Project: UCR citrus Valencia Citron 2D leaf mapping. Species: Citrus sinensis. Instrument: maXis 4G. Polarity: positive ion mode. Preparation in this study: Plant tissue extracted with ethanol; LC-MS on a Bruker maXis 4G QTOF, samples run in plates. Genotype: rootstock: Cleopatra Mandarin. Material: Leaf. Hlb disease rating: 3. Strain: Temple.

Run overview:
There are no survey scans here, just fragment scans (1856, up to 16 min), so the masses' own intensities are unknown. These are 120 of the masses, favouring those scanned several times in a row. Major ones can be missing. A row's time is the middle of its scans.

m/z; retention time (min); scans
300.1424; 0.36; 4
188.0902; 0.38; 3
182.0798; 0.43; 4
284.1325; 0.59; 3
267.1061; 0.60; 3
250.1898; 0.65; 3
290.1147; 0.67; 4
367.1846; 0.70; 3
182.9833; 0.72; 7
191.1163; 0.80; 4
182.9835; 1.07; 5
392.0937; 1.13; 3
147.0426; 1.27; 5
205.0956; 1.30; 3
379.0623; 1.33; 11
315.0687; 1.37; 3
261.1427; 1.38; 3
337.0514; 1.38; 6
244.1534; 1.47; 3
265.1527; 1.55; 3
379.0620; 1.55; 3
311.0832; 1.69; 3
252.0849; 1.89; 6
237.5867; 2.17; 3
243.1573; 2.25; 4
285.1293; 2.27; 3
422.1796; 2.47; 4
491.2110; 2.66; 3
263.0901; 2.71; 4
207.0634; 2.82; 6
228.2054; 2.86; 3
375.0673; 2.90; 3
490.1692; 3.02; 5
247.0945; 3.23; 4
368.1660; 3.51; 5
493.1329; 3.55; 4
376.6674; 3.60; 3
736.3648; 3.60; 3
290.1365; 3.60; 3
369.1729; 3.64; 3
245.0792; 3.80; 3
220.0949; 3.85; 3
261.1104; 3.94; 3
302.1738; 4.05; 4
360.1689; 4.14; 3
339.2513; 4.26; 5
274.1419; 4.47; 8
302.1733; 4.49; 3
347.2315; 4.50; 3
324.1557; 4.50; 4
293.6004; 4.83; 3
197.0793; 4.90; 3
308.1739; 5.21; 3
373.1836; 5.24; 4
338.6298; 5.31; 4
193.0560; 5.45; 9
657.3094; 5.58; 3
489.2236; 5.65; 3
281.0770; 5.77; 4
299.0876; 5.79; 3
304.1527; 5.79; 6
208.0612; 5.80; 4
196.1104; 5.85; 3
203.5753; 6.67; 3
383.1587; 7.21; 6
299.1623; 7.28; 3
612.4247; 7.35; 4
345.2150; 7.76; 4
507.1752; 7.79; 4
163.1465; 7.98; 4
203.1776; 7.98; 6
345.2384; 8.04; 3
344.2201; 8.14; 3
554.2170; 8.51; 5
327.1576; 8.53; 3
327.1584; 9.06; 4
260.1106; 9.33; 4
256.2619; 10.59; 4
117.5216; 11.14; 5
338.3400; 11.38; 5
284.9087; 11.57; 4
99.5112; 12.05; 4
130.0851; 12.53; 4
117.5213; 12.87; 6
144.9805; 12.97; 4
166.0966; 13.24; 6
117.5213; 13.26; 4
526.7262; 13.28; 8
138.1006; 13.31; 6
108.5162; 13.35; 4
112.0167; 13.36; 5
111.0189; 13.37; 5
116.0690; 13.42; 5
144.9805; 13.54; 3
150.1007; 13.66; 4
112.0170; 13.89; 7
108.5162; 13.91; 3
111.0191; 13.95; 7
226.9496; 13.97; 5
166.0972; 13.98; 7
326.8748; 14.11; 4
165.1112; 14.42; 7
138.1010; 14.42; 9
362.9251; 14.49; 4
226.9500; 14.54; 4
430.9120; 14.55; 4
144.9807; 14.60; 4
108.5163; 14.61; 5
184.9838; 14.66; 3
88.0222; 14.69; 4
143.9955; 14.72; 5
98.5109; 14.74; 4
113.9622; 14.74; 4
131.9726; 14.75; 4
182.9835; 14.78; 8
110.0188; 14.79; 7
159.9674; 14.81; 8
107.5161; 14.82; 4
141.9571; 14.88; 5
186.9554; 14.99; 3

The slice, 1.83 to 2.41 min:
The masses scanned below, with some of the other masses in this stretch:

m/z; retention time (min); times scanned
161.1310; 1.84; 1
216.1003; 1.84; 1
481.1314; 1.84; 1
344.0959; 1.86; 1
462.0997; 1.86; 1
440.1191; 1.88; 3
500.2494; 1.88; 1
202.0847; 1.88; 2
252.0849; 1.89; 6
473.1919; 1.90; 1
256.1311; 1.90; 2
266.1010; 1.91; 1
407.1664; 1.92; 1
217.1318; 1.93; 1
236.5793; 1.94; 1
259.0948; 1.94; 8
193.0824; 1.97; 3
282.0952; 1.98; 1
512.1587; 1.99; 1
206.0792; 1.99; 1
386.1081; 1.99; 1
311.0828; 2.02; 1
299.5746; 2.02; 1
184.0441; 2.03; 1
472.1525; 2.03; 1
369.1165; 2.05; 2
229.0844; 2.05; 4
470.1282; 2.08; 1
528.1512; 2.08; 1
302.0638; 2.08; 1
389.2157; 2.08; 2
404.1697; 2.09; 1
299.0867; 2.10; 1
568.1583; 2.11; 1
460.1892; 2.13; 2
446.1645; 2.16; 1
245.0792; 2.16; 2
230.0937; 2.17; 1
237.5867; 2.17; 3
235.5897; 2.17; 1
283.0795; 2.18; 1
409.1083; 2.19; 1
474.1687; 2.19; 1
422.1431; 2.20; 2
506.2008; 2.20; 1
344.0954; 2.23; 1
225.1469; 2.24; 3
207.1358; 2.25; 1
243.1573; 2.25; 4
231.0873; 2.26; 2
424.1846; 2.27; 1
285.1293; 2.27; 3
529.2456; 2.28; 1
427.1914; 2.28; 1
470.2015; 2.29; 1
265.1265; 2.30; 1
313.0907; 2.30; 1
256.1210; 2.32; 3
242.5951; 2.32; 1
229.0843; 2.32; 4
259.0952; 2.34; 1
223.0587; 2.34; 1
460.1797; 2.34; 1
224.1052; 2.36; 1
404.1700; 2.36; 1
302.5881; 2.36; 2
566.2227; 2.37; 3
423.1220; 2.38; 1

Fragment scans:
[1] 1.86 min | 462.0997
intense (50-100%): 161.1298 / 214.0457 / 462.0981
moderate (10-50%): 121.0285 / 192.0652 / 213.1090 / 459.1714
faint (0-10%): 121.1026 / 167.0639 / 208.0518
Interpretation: Best ion formula, uncertain: C19H21NNaO11+. This ion alone may not settle the call.

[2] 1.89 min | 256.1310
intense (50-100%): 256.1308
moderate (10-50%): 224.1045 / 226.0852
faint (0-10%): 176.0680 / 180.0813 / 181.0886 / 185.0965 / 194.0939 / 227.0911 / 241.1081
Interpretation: Ion C16H18NO2+, likely [M+H]+ of C16H17NO2; structure open. A better scan would help confirm this. (p = 0.72).
Peak assignments:
- m/z 256.1308 precursor
- m/z 226.0852 C14H12NO2+
- m/z 224.1045 C15H14NO+
- m/z 194.0939 C14H12N+
- m/z 176.0680 C10H10NO2+
Ranked candidates for C16H17NO2 [M+H]+:
- Carbazomycin A, COc1c(C)c(C)c2[nH]c3ccccc3c2c1OC (24%)
- 1,2-dimethoxy-3,4-dimethyl-9H-carbazole, COc1c(C)c(C)c2c([nH]c3ccccc32)c1OC (4%)
- N-Methylschinifoline, C=C(C)C=Cc1c(OC)c2ccccc2n(C)c1=O (3%)
- something else (69%)

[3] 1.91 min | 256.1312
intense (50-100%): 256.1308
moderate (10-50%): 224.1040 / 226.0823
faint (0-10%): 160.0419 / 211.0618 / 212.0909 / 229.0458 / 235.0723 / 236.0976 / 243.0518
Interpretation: Ion formula C16H18NO2+; adduct and structure open. A better scan would help confirm this.

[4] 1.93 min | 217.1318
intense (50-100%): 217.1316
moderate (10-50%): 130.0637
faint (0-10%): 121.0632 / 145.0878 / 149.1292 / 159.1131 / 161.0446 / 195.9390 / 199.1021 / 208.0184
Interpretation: Best ion formula, uncertain: C13H17N2O+. A better scan would help confirm this.

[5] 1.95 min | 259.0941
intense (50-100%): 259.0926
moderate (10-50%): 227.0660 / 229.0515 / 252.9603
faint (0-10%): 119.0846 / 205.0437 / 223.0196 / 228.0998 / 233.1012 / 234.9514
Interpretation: Ion formula C15H15O4+; adduct and structure open. A better scan would help confirm this.

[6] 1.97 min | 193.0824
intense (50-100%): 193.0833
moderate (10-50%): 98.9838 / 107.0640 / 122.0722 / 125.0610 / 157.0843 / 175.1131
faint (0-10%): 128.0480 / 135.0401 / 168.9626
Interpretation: Ion formula C9H14NaO3+; adduct and structure open. This ion alone may not settle the call.

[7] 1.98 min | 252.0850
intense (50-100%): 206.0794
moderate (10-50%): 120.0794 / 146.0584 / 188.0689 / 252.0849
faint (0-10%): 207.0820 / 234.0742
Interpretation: Ion formula C12H14NO5+; adduct and structure open. (p = 1.00). Class: Carboxylic acids and derivatives.
Peak assignments:
- m/z 252.0849 precursor
- m/z 234.0742 C12H12NO4+
- m/z 206.0794 C11H12NO3+
- m/z 188.0689 C11H10NO2+
- m/z 146.0584 C9H8NO+
- m/z 120.0794 C8H10N+

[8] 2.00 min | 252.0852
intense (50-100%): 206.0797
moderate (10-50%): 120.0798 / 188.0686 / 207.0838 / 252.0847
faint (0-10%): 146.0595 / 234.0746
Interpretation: Ion formula C12H14NO5+; adduct and structure open. (p = 1.00). Class: Carboxylic acids and derivatives.
Peak assignments:
- m/z 252.0847 precursor
- m/z 234.0746 C12H12NO4+
- m/z 206.0797 C11H12NO3+
- m/z 188.0686 C11H10NO2+
- m/z 146.0595 C9H8NO+
- m/z 120.0798 C8H10N+

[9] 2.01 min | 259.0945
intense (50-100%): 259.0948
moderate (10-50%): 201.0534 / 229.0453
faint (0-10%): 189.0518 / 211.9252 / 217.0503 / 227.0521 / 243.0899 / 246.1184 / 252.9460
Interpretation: Ion formula C15H15O4+; adduct and structure open. A better scan would help confirm this.

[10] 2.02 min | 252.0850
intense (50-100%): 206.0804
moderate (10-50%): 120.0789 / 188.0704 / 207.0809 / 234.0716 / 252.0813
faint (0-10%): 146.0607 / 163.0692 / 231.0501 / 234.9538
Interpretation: Ion C12H14NO5+, likely [M+H]+ of C12H13NO5; structure open. A better scan would help confirm this. (p = 0.88).
Peak assignments:
- m/z 206.0804 C11H12NO3+
- m/z 188.0704 C11H10NO2+
- m/z 120.0789 C8H10N+
Ranked candidates for C12H13NO5 [M+H]+:
- n-carboxyacetyl-d-phenylalanine, O=C(O)CC(=O)NC(Cc1ccccc1)C(=O)O (31%)
- something else (69%)

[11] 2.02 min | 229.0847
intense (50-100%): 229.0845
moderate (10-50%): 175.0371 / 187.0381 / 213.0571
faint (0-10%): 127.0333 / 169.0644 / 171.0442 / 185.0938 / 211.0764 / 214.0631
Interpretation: Best ion formula, uncertain: C14H13O3+.

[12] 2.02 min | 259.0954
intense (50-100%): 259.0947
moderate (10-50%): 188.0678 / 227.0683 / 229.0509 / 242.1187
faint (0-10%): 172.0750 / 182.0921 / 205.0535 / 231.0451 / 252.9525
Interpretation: Ion formula C15H15O4+; adduct and structure open. A better scan would help confirm this.

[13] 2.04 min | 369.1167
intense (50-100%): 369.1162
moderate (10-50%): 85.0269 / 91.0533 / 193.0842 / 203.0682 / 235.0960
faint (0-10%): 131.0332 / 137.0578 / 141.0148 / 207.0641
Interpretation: Ion formula C17H21O9+; adduct and structure open. (p = 0.99).
Peak assignments:
- m/z 369.1162 precursor
- m/z 235.0960 C13H15O4+
- m/z 207.0641 C11H11O4+
- m/z 203.0682 C12H11O3+
- m/z 193.0842 C11H13O3+
- m/z 137.0578 C8H9O2+
- m/z 131.0332 C5H7O4+
- m/z 91.0533 C7H7+
- m/z 85.0269 C4H5O2+

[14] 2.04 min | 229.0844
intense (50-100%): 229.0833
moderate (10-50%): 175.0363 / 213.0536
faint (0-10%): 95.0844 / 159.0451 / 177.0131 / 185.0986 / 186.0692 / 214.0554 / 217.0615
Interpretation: Ion formula C14H13O3+; adduct and structure open. A better scan would help confirm this.

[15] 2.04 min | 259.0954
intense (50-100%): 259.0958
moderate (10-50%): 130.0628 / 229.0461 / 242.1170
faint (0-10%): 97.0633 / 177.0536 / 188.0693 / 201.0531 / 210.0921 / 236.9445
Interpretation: Best ion formula, uncertain: C15H15O4+.

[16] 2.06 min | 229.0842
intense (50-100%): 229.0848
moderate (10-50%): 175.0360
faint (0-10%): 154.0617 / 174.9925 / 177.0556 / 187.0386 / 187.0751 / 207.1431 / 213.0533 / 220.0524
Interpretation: Ion formula C14H13O3+; adduct and structure open. A better scan would help confirm this.

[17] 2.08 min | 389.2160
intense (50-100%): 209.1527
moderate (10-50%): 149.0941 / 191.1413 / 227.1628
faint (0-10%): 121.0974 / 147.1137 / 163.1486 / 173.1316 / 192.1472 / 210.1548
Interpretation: Ion C19H33O8+, likely [M+H]+ of C19H32O8; structure open. (p = 0.96).
Peak assignments:
- m/z 227.1628 C13H23O3+
- m/z 209.1527 C13H21O2+
- m/z 191.1413 C13H19O+
- m/z 173.1316 C13H17+
- m/z 149.0941 C10H13O+

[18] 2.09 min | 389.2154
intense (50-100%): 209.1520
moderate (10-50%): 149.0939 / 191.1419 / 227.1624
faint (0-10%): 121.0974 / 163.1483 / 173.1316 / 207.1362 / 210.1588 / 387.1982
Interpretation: Ion C19H33O8+, likely [M+H]+ of C19H32O8; structure open. (p = 0.95).
Peak assignments:
- m/z 227.1624 C13H23O3+
- m/z 209.1520 C13H21O2+
- m/z 207.1362 C13H19O2+
- m/z 191.1419 C13H19O+
- m/z 173.1316 C13H17+
- m/z 163.1483 C12H19+
- m/z 149.0939 C10H13O+

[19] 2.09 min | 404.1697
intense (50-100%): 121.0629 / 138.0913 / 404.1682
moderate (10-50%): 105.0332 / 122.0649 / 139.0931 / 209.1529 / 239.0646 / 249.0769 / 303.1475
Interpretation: By mass alone: 138.0913 C8H12NO+.

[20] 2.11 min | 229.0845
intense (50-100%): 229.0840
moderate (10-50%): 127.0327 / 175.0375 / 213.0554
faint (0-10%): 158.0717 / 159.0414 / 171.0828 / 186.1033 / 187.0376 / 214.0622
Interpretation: Ion formula C14H13O3+; adduct and structure open. A better scan would help confirm this.

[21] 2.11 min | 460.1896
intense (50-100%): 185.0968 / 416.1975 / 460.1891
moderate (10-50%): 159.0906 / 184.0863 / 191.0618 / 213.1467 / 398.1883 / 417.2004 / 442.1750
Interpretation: Ranked ion formulas (unconfirmed): C23H30N3O5S+ 0.46. Neutral losses: H2O to 442.1750, CO2 to 416.1975.

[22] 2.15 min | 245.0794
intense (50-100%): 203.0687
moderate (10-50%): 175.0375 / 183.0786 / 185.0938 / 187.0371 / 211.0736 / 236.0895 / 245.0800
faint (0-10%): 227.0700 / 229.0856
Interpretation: Ion formula C14H13O4+; adduct and structure open. (p = 1.00).
Peak assignments:
- m/z 245.0800 precursor
- m/z 227.0700 C14H11O3+
- m/z 203.0687 C12H11O3+
- m/z 187.0371 C11H7O3+
- m/z 183.0786 C13H11O+
- m/z 175.0375 C10H7O3+

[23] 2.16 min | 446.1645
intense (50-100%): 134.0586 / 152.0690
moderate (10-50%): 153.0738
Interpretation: Ion C19H28NO11+, likely [M+H]+ of C19H27NO11; structure open. (p = 0.97).
Peak assignments:
- m/z 152.0690 C8H10NO2+
- m/z 134.0586 C8H8NO+
Ranked candidates for C19H27NO11 [M+H]+:
- Lucuminamide, NC(=O)C(OC1OC(COC2OCC(O)C(O)C2O)C(O)C(O)C1O)c1ccccc1 (7%)
- CNc1ccccc1C(=O)OC1OC(COC2OCC(O)C(O)C2O)C(O)C(O)C1O (in silico) (5%)
- CNc1ccccc1C(=O)OC1OC(COC2OCC(O)(CO)C2O)C(O)C(O)C1O (in silico) (3%)
- something else (85%)

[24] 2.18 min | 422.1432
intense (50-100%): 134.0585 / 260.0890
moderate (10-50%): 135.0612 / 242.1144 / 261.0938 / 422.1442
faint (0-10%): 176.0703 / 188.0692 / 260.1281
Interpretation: Ranked ion formulas (unconfirmed): C20H24NO9+ 0.52. If right, neutral C20H20O9, [M+NH4]+. Assuming C20H24NO9+: fragments: 260.1281 C15H18NO3+, 260.0890 C14H14NO4+, 242.1144 C15H16NO2+, 188.0692 C11H10NO2+, 176.0703 C10H10NO2+. Neutral losses: C6H10O5 to 260.0890.

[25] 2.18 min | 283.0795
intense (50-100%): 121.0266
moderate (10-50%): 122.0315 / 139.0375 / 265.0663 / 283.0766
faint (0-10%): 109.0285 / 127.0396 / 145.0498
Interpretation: Ion formula C13H15O7+; adduct and structure open. (p = 1.00).
Peak assignments:
- m/z 283.0766 precursor
- m/z 265.0663 C13H13O6+
- m/z 145.0498 C6H9O4+
- m/z 139.0375 C7H7O3+
- m/z 121.0266 C7H5O2+
- m/z 109.0285 C6H5O2+

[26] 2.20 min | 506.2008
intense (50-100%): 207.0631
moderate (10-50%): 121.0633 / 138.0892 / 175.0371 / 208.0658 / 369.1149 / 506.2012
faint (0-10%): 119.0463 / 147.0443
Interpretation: Ion C25H32NO10+, likely [M+H]+ of C25H31NO10; structure open. (p = 0.97).
Peak assignments:
- m/z 506.2012 precursor
- m/z 369.1149 C17H21O9+
- m/z 207.0631 C11H11O4+
- m/z 175.0371 C10H7O3+
- m/z 147.0443 C9H7O2+
- m/z 138.0892 C8H12NO+
- m/z 121.0633 C8H9O+
Ranked candidates for C25H31NO10 [M+H]+:
- COc1cc(C=CC(=O)OCC2OC(Oc3ccc(CCN)cc3)C(O)C(O)C2O)cc(OC)c1O (in silico) (19%)
- something else (81%)

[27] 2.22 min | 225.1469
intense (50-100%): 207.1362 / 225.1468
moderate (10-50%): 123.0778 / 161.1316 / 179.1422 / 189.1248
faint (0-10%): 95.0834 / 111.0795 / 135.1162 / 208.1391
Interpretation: Ion formula C13H21O3+; adduct and structure open. (p = 1.00).
Peak assignments:
- m/z 225.1468 precursor
- m/z 207.1362 C13H19O2+
- m/z 189.1248 C13H17O+
- m/z 179.1422 C12H19O+
- m/z 161.1316 C12H17+
- m/z 135.1162 C10H15+
- m/z 111.0795 C7H11O+
- m/z 95.0834 C7H11+

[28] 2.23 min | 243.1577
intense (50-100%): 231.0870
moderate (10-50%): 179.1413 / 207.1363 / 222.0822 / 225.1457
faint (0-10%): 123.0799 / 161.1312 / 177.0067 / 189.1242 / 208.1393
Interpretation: Ion C13H23O4+, likely [M+H]+ of C13H22O4; structure open. Much of the strong signal is not assigned to this ion.

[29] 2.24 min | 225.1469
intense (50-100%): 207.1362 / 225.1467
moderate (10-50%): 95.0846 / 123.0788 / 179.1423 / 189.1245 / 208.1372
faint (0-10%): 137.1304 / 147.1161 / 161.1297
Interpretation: Comes out with scan 28, and together they fit one molecule, C13H22O4, as [M+H]+ there and [M+H-H2O]+ here. That would make the ion C13H21O3+.
Peak assignments:
- m/z 225.1467 precursor
- m/z 207.1362 C13H19O2+
- m/z 189.1245 C13H17O+
- m/z 179.1423 C12H19O+
- m/z 161.1297 C12H17+
- m/z 147.1161 C11H15+
- m/z 137.1304 C10H17+
- m/z 123.0788 C8H11O+
- m/z 95.0846 C7H11+

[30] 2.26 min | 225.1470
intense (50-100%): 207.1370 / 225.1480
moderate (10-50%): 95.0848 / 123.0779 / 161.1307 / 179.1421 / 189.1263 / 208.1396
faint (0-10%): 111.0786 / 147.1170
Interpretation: Comes out with scan 28, and together they fit one molecule, C13H22O4, as [M+H]+ there and [M+H-H2O]+ here. The ion is then C13H21O3+.
Peak assignments:
- m/z 225.1480 precursor
- m/z 207.1370 C13H19O2+
- m/z 189.1263 C13H17O+
- m/z 179.1421 C12H19O+
- m/z 161.1307 C12H17+
- m/z 147.1170 C11H15+
- m/z 111.0786 C7H11O+
- m/z 95.0848 C7H11+

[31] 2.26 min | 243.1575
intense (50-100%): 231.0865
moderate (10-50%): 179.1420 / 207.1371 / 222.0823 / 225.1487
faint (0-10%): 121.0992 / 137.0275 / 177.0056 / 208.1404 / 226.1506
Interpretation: Ion C13H23O4+, likely [M+H]+ of C13H22O4; structure open. Much of the strong signal is not assigned to this ion.

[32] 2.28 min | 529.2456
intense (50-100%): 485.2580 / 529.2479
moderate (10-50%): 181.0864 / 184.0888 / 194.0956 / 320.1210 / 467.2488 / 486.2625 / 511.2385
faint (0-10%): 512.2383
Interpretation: Ion C32H34FN2O4+; neutral C32H33FN2O4, RDBE 17; structure open.
Peak assignments:
- m/z 529.2479 precursor
- m/z 511.2385 C32H32FN2O3+
- m/z 485.2580 C31H34FN2O2+
- m/z 467.2488 C31H32FN2O+
- m/z 181.0864 C7H14FO4+

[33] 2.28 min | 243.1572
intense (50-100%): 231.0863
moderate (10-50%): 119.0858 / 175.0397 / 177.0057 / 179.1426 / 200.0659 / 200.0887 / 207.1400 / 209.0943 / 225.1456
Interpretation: Ion formula C13H23O4+; adduct and structure open. A better scan would help confirm this. Much of the strong signal is not assigned to this ion.

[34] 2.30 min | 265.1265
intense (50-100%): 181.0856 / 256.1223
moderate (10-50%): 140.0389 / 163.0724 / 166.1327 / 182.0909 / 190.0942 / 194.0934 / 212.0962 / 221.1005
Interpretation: Neutral losses: C2H5NO2 to 190.0942.

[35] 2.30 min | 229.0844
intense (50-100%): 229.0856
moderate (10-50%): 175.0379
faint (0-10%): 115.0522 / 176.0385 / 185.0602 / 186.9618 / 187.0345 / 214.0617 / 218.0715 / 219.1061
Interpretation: Ion formula C14H13O3+; adduct and structure open. A better scan would help confirm this.

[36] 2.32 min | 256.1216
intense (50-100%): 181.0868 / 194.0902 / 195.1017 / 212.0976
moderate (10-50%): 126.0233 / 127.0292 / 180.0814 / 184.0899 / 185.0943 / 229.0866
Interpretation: Neutral losses: C2H5NO2 to 181.0868.

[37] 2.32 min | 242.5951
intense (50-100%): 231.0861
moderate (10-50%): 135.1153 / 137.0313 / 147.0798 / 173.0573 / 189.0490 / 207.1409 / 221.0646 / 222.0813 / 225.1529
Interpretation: Unknown.

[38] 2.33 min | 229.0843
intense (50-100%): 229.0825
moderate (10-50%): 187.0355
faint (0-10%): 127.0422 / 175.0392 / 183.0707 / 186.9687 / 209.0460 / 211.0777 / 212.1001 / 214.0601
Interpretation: Ion formula C14H13O3+; adduct and structure open. A better scan would help confirm this.

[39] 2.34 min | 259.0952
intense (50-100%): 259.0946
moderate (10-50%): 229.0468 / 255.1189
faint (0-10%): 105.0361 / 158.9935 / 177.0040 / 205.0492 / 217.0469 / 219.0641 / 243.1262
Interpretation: Ion formula C15H15O4+; adduct and structure open. A better scan would help confirm this.

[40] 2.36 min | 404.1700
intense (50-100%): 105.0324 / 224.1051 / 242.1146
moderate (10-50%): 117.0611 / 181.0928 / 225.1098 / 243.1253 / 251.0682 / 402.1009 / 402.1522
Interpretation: Ion C21H26NO7+, likely [M+H]+ of C21H25NO7; structure open. (p = 0.73).
Peak assignments:
- m/z 242.1146 C15H16NO2+
- m/z 224.1051 C15H14NO+
- m/z 105.0324 C7H5O+
Ranked candidates for C21H25NO7 [M+H]+:
- O=C(NCC(OC1OC(CO)C(O)C(O)C1O)c1ccccc1)c1ccccc1 (9%)
- O=C(NCCc1ccc(OC2OC(CO)C(O)C(O)C2O)cc1)c1ccccc1 (in silico) (5%)
- Cc1c(NC(=O)c2ccccc2)ccc(OC2OC(CO)C(O)C(O)C2O)c1C (3%)
- something else (83%)

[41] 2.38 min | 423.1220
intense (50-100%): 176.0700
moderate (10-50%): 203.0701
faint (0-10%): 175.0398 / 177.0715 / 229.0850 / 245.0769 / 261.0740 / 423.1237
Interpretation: Ranked ion formulas (unconfirmed): C19H23N2O7S+ 0.18.

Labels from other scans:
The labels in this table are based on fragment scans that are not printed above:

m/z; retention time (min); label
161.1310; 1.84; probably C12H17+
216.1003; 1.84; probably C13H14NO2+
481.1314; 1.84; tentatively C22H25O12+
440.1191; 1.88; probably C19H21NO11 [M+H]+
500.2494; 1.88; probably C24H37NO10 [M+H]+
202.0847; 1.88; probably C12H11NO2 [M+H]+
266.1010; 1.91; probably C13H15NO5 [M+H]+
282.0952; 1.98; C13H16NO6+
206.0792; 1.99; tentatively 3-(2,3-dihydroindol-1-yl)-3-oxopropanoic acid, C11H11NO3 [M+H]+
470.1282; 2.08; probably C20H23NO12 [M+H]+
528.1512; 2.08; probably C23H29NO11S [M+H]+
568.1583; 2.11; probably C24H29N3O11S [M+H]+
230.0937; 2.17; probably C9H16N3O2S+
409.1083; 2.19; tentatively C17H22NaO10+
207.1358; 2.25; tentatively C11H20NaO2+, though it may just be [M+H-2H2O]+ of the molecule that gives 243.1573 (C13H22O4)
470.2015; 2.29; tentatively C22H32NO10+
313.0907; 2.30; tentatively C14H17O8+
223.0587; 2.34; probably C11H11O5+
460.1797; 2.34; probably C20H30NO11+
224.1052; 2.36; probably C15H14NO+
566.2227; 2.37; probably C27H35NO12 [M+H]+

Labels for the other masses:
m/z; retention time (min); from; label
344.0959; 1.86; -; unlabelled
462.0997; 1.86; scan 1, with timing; probably [M+Na]+ of the molecule that gives 440.1191 (C19H21NO11)
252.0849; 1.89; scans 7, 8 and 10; probably C12H13NO5 [M+H]+
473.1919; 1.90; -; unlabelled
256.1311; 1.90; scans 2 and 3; probably C16H17NO2 [M+H]+
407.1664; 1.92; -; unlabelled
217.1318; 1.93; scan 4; tentatively C13H17N2O+
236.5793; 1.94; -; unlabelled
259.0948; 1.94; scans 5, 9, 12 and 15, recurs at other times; probably C15H15O4+ (perhaps background, or a peak's tail)
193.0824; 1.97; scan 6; probably C9H14NaO3+
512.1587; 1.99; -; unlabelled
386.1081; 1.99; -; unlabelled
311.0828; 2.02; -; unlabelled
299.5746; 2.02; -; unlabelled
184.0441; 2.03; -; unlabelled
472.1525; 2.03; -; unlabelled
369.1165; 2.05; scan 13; C17H21O9+
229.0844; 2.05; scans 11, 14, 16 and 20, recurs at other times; tentatively C14H13O3+ (perhaps background, or a peak's tail)
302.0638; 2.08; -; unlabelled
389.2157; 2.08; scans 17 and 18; probably C19H32O8 [M+H]+
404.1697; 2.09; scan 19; unlabelled
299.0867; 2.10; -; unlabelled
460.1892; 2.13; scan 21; unlabelled
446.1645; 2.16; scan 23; probably C19H27NO11 [M+H]+
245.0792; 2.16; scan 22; C14H13O4+
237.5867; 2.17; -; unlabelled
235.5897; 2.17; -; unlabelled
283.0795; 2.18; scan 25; C13H15O7+
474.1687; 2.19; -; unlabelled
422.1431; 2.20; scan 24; unlabelled
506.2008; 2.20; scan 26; probably C25H31NO10 [M+H]+
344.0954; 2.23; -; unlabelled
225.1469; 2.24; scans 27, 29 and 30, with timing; probably [M+H-H2O]+ of the molecule that gives 243.1573 (C13H22O4)
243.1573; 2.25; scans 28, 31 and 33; probably C13H22O4 [M+H]+ (the spectrum may be mixed)
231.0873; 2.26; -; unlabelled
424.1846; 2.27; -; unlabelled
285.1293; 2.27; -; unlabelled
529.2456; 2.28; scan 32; C32H34FN2O4+
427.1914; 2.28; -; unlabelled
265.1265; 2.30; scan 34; unlabelled
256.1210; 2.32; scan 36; unlabelled
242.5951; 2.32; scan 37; unlabelled
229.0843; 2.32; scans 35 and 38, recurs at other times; probably C14H13O3+ (perhaps background, or a peak's tail)
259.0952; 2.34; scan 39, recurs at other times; probably C15H15O4+ (perhaps background, or a peak's tail)
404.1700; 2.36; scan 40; probably C21H25NO7 [M+H]+
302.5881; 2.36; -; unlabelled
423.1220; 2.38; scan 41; unlabelled

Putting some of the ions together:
- At 1.88 min, 2 masses probably come from one molecule, C19H21NO11: 440.1191 [M+H]+ and 462.0997 [M+Na]+.
- At 2.25 min, 2 masses probably come from one molecule, C13H22O4: 243.1573 [M+H]+ and 225.1469 [M+H-H2O]+.